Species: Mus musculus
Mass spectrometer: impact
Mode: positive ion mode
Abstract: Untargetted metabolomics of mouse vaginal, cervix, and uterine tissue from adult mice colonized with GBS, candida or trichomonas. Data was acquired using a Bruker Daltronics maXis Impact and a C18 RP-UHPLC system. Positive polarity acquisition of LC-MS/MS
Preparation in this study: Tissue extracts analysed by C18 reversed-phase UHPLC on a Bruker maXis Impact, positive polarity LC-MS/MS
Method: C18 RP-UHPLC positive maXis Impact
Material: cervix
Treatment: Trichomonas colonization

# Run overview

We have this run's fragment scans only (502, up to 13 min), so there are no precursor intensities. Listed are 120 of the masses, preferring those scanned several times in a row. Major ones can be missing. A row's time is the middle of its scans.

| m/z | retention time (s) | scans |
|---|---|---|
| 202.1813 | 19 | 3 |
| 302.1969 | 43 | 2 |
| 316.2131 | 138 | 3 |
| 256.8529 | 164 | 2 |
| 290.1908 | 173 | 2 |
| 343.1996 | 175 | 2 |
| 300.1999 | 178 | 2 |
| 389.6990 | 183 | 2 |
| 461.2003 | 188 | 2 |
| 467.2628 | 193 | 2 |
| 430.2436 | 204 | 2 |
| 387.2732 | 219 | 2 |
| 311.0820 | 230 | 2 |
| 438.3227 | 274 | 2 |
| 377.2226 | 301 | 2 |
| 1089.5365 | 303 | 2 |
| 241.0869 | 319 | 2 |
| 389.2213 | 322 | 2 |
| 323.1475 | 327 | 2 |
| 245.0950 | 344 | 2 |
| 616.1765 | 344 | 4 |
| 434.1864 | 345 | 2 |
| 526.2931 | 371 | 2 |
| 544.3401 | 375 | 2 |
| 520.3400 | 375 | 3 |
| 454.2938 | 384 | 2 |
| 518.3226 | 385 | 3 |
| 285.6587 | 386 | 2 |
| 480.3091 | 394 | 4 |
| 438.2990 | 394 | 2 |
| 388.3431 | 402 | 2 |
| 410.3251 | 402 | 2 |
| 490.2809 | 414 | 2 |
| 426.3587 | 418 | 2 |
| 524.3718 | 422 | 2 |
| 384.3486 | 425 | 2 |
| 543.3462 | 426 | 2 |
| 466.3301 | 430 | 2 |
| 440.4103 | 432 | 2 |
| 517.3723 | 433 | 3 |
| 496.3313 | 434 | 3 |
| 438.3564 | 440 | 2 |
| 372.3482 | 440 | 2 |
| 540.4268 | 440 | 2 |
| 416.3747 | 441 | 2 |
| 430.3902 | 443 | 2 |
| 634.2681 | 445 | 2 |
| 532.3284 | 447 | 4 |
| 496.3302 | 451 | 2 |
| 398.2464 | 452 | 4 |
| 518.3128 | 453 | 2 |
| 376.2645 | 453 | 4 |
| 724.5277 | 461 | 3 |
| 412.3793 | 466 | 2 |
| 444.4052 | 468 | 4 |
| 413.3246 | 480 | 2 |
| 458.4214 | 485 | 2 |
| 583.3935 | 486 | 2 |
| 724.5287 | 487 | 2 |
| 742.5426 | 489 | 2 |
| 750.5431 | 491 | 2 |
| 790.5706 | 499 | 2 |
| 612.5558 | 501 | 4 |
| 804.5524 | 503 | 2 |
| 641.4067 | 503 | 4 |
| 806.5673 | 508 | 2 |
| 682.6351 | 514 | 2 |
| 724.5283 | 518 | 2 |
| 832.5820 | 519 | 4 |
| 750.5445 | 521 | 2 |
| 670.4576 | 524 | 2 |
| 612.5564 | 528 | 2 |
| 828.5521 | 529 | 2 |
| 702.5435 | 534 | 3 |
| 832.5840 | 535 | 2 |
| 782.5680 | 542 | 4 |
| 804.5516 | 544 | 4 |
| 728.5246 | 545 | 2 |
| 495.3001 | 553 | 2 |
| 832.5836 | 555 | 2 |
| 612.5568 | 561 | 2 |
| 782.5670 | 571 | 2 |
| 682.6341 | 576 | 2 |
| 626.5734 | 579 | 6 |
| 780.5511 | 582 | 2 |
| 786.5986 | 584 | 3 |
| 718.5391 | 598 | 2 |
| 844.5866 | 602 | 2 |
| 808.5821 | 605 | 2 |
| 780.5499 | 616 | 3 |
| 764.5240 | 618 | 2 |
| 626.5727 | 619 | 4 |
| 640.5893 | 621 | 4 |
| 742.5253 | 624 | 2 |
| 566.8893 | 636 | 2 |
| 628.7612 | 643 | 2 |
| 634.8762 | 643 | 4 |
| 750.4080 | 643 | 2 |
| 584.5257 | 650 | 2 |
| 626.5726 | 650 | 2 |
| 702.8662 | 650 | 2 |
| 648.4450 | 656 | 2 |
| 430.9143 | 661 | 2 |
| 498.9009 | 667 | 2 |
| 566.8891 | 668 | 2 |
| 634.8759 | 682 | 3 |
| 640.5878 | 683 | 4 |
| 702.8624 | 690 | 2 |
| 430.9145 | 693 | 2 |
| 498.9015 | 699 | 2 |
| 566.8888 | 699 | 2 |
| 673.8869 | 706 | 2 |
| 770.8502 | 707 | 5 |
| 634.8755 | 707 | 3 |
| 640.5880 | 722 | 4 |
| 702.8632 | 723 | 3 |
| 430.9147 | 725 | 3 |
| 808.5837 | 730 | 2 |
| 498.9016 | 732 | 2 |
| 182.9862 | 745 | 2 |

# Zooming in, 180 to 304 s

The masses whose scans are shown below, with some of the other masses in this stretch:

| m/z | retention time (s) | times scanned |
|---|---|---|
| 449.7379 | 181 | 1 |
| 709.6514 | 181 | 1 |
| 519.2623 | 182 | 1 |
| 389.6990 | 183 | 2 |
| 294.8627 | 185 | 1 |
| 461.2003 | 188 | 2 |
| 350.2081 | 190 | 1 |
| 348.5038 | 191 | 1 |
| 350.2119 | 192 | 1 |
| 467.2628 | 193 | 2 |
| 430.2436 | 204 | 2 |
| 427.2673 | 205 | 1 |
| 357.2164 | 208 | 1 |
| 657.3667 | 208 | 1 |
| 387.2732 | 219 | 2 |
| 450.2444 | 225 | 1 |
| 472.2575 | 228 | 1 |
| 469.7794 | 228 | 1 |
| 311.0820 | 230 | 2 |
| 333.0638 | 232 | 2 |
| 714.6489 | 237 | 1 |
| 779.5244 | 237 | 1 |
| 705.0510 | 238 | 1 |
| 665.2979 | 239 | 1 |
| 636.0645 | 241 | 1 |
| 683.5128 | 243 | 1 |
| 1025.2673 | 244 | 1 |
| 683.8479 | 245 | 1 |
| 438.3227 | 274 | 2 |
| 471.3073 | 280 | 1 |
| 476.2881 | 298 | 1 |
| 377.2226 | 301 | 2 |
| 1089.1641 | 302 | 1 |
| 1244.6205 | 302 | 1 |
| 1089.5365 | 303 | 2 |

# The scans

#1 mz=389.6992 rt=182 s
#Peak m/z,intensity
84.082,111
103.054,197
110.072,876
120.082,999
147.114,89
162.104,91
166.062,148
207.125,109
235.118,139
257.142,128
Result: By mass alone: 120.082 C8H10N+, 84.082 C5H10N+.

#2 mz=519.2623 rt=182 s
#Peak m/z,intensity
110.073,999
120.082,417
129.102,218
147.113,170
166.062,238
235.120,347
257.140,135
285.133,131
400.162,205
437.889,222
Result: By mass alone: 120.082 C8H10N+.

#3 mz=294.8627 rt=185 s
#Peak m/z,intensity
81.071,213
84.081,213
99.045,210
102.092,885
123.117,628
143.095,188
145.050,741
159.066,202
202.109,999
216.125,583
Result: By mass alone: 84.081 C5H10N+, 81.071 C6H9+.

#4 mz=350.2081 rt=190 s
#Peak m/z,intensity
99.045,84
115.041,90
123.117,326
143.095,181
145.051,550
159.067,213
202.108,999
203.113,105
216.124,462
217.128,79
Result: Ion C18H28N3O4+, likely [M+H]+ of C18H27N3O4; structure open. This scan alone may not settle the call. Estimated probability 0.75.
Fragment ions:
m/z 99.045 C5H7O2+
m/z 123.117 C9H15+
m/z 145.051 C6H9O4+
m/z 159.067 C7H11O4+
m/z 202.108 C9H16NO4+
m/z 216.124 C10H18NO4+
Candidates for C18H27N3O4 [M+H]+, with the chance of each:
0.06 Leu-Ala-Phe, CC(C)CC(N)C(=O)NC(C)C(=O)NC(Cc1ccccc1)C(=O)O
0.06 Phe-Ala-Ile, CCC(C)C(NC(=O)C(C)NC(=O)C(N)Cc1ccccc1)C(=O)O
0.04 Phe-Ile-Ala, CCC(C)C(NC(=O)C(N)Cc1ccccc1)C(=O)NC(C)C(=O)O
0.04 Ala-Phe-Leu, CC(C)CC(NC(=O)C(Cc1ccccc1)NC(=O)C(C)N)C(=O)O
0.04 Phe-Leu-Ala, CC(C)CC(NC(=O)C(N)Cc1ccccc1)C(=O)NC(C)C(=O)O
0.76 something else

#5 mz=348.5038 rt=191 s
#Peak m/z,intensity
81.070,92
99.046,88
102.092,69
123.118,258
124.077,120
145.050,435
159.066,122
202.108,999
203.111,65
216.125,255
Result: By mass alone: 123.118 C9H15+, 99.046 C5H7O2+, 81.070 C6H9+.

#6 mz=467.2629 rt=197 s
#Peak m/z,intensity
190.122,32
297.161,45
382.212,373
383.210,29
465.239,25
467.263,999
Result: Best ion formula, uncertain: C24H36N4NaO4+. Estimated probability 0.56.
Fragment ions:
m/z 190.122 C10H17NNaO+
m/z 382.212 C20H29N3NaO3+
m/z 467.263 C24H36N4NaO4+ precursor
Candidates for C24H36N4O4 [M+Na]+, with the chance of each:
0.07 CCCNC(=O)N(C)CC1Oc2ncc(C3=CCCC3)cc2C(=O)N(C(C)CO)CC1C
0.04 CC(C)NC(=O)N1CCC(CC(=O)O)C(CCN2CC3CC(C2)c2cccc(=O)n2C3)C1
0.89 something else

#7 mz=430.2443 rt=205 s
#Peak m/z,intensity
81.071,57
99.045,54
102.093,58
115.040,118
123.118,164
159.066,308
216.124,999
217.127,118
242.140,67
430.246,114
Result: [M+H]+ of C21H35NO8, probably COC(=O)CCC(=O)OCCN1C(C)(C)CC(OC(=O)CCC(=O)OC)CC1(C)C. Estimated probability 0.78. Likely class: Carboxylic acids and derivatives.
Fragment ions:
m/z 81.071 C6H9+
m/z 99.045 C5H7O2+
m/z 102.093 C5H12NO+
m/z 115.040 C5H7O3+ (piece *C(=O)CCC(=O)OC)
m/z 123.118 C9H15+
m/z 159.066 C7H11O4+ (piece *CCOC(=O)CCC(=O)OC)
m/z 216.124 C10H18NO4+
m/z 242.140 C12H20NO4+
m/z 430.246 C21H36NO8+ precursor
Candidates for C21H35NO8 [M+H]+, with the chance of each:
0.78 COC(=O)CCC(=O)OCCN1C(C)(C)CC(OC(=O)CCC(=O)OC)CC1(C)C
0.22 something else

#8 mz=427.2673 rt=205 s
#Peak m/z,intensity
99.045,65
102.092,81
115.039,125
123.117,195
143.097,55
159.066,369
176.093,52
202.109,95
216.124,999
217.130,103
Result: By mass alone: 123.117 C9H15+, 99.045 C5H7O2+.

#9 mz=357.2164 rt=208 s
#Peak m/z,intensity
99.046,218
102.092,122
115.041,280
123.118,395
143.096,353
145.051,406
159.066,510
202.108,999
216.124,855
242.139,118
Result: Likely magnesium adduct ion: MgC17H34N2O2Cl+. Estimated probability 0.51.

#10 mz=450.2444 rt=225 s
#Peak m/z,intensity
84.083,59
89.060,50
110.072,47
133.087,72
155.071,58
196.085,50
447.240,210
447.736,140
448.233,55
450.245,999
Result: By mass alone: 133.087 C6H13O3+, 110.072 C5H8N3+, 89.060 C4H9O2+.

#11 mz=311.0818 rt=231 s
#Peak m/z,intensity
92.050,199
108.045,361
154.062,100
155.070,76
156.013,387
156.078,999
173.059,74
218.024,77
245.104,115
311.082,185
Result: [M+H]+ of C12H14N4O4S, probably Sulfadimethoxine, COc1cc(NS(=O)(=O)c2ccc(N)cc2)nc(OC)n1. Estimated probability 0.79. Likely class: Benzene and substituted derivatives.
Fragment ions:
m/z 92.050 C6H6N+ (piece *c1ccc(N)cc1)
m/z 108.045 C6H6NO+
m/z 154.062 C6H8N3O2+ (piece *Nc1cc(OC)nc(OC)n1)
m/z 156.013 C6H6NO2S+ (piece *S(=O)(=O)c1ccc(N)cc1)
m/z 156.078 C6H10N3O2+ (piece *Nc1cc(OC)nc(OC)n1)
m/z 218.024 C6H8N3O4S+ (piece *S(=O)(=O)Nc1cc(OC)nc(OC)n1)
m/z 245.104 C12H13N4O2+
m/z 311.082 C12H15N4O4S+ precursor
Candidates for C12H14N4O4S [M+H]+, with the chance of each:
0.79 Sulfadimethoxine, COc1cc(NS(=O)(=O)c2ccc(N)cc2)nc(OC)n1
0.09 sulphamoprine, COc1cc(OC)nc(NS(=O)(=O)c2ccc(N)cc2)n1
0.05 Sulfadoxine, COc1ncnc(NS(=O)(=O)c2ccc(N)cc2)c1OC
0.07 something else

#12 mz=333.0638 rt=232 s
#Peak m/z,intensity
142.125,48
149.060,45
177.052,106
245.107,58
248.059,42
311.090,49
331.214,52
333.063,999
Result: Elutes with scan 11, and the two masses fit one molecule, C12H14N4O4S, as [M+H]+ there and [M+Na]+ here. [M+Na]+ of C12H14N4O4S; probably Sulfadimethoxine, COc1cc(NS(=O)(=O)c2ccc(N)cc2)nc(OC)n1 or a near isomer. Estimated probability 0.70. Likely class: Benzene and substituted derivatives. This scan alone may not settle the call.
Fragment ions:
m/z 149.060 C9H9O2+
m/z 245.107 C12H13N4O2+
m/z 248.059 C7H12N4O4S+•
m/z 333.063 C12H14N4NaO4S+ precursor
Candidates for C12H14N4O4S [M+Na]+, with the chance of each:
0.29 Sulfadimethoxine, COc1cc(NS(=O)(=O)c2ccc(N)cc2)nc(OC)n1
0.03 sulphamoprine, COc1cc(OC)nc(NS(=O)(=O)c2ccc(N)cc2)n1
0.68 something else

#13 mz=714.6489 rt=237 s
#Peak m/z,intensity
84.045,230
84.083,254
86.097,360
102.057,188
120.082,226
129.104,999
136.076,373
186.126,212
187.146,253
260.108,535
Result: By mass alone: 129.104 C6H13N2O+, 120.082 C8H10N+, 86.097 C5H12N+, 84.045 C4H6NO+.

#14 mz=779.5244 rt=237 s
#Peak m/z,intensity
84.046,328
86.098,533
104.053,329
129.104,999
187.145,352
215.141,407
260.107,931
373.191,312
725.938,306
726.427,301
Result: By mass alone: 86.098 C5H12N+, 84.046 C4H6NO+.

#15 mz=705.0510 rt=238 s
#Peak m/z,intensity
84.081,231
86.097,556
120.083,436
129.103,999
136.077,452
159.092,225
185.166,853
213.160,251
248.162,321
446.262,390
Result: By mass alone: 120.083 C8H10N+, 86.097 C5H12N+, 84.081 C5H10N+.

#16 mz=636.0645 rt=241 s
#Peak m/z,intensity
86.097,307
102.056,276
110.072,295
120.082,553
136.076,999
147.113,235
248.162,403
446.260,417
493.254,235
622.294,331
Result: By mass alone: 147.113 C6H15N2O2+, 120.082 C8H10N+, 102.056 C4H8NO2+, 86.097 C5H12N+.

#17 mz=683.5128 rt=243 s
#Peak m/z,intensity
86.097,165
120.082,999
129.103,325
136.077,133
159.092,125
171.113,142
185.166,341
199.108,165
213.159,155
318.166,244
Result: By mass alone: 159.092 C10H11N2+, 136.077 C8H10NO+, 120.082 C8H10N+, 86.097 C5H12N+.

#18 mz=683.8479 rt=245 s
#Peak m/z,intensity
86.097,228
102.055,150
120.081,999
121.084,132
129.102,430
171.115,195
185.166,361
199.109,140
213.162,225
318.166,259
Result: By mass alone: 120.081 C8H10N+, 102.055 C4H8NO2+, 86.097 C5H12N+.

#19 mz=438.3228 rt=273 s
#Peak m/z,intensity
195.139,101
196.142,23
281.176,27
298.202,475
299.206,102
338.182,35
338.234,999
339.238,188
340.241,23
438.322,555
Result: Tentative formulas, best first: C25H44NO5+ 0.77. Assuming C25H44NO5+: fragment formulas: 338.234 C19H32NO4+, 298.202 C16H28NO4+, 195.139 C12H19O2+.

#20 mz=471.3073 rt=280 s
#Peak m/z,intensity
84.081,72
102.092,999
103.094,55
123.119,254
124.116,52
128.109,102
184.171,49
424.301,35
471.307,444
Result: Ion C24H43N2O7+, likely [M+H]+ of C24H42N2O7; structure open. Estimated probability 0.80.
Fragment ions:
m/z 84.081 C5H10N+
m/z 102.092 C5H12NO+
m/z 123.119 C9H15+
m/z 128.109 C7H14NO+
m/z 184.171 C11H22NO+
m/z 471.307 C24H43N2O7+ precursor

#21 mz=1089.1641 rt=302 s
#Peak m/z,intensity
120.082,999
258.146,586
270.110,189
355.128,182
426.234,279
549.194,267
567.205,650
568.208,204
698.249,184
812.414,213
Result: By mass alone: 120.082 C8H10N+.

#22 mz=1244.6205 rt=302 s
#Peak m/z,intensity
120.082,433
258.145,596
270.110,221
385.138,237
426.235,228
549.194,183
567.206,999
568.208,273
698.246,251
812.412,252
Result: By mass alone: 120.082 C8H10N+.

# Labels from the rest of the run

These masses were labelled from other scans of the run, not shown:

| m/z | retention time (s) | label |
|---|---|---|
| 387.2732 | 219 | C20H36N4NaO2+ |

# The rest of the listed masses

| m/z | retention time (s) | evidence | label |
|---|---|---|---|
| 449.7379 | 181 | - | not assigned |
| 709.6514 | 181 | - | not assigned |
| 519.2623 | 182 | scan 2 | not assigned |
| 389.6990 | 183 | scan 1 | not assigned |
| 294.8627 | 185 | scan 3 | not assigned |
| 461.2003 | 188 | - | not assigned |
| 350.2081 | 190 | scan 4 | probably C18H27N3O4 [M+H]+ |
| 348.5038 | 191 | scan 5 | not assigned |
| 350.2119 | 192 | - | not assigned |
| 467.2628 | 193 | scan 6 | tentatively C24H36N4NaO4+ |
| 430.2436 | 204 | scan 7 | likely COC(=O)CCC(=O)OCCN1C(C)(C)CC(OC(=O)CCC(=O)OC)CC1(C)C, C21H35NO8 [M+H]+, usually a lab contaminant |
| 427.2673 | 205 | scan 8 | not assigned |
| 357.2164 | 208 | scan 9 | probably a magnesium adduct ion |
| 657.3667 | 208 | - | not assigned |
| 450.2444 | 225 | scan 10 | not assigned |
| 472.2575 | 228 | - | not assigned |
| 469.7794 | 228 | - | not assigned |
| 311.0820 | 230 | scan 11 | likely Sulfadimethoxine, C12H14N4O4S [M+H]+, often an added standard |
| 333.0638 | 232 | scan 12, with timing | probably [M+Na]+ of the molecule that gives 311.0820 (likely Sulfadimethoxine), often an added standard |
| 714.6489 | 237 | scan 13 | not assigned |
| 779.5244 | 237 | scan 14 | not assigned |
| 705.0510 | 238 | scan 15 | not assigned |
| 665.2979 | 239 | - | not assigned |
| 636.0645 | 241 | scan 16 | not assigned |
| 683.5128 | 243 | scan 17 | not assigned |
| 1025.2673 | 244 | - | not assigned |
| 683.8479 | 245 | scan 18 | not assigned |
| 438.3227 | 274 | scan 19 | not assigned |
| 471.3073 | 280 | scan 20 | probably C24H42N2O7 [M+H]+ |
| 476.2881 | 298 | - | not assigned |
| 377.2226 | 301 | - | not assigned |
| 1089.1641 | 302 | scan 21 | not assigned |
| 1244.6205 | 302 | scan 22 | not assigned |
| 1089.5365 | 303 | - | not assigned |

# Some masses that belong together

- At 230 s, 2 masses probably come from one molecule, likely Sulfadimethoxine (C12H14N4O4S), often an added standard: 311.0820 [M+H]+ and 333.0638 [M+Na]+.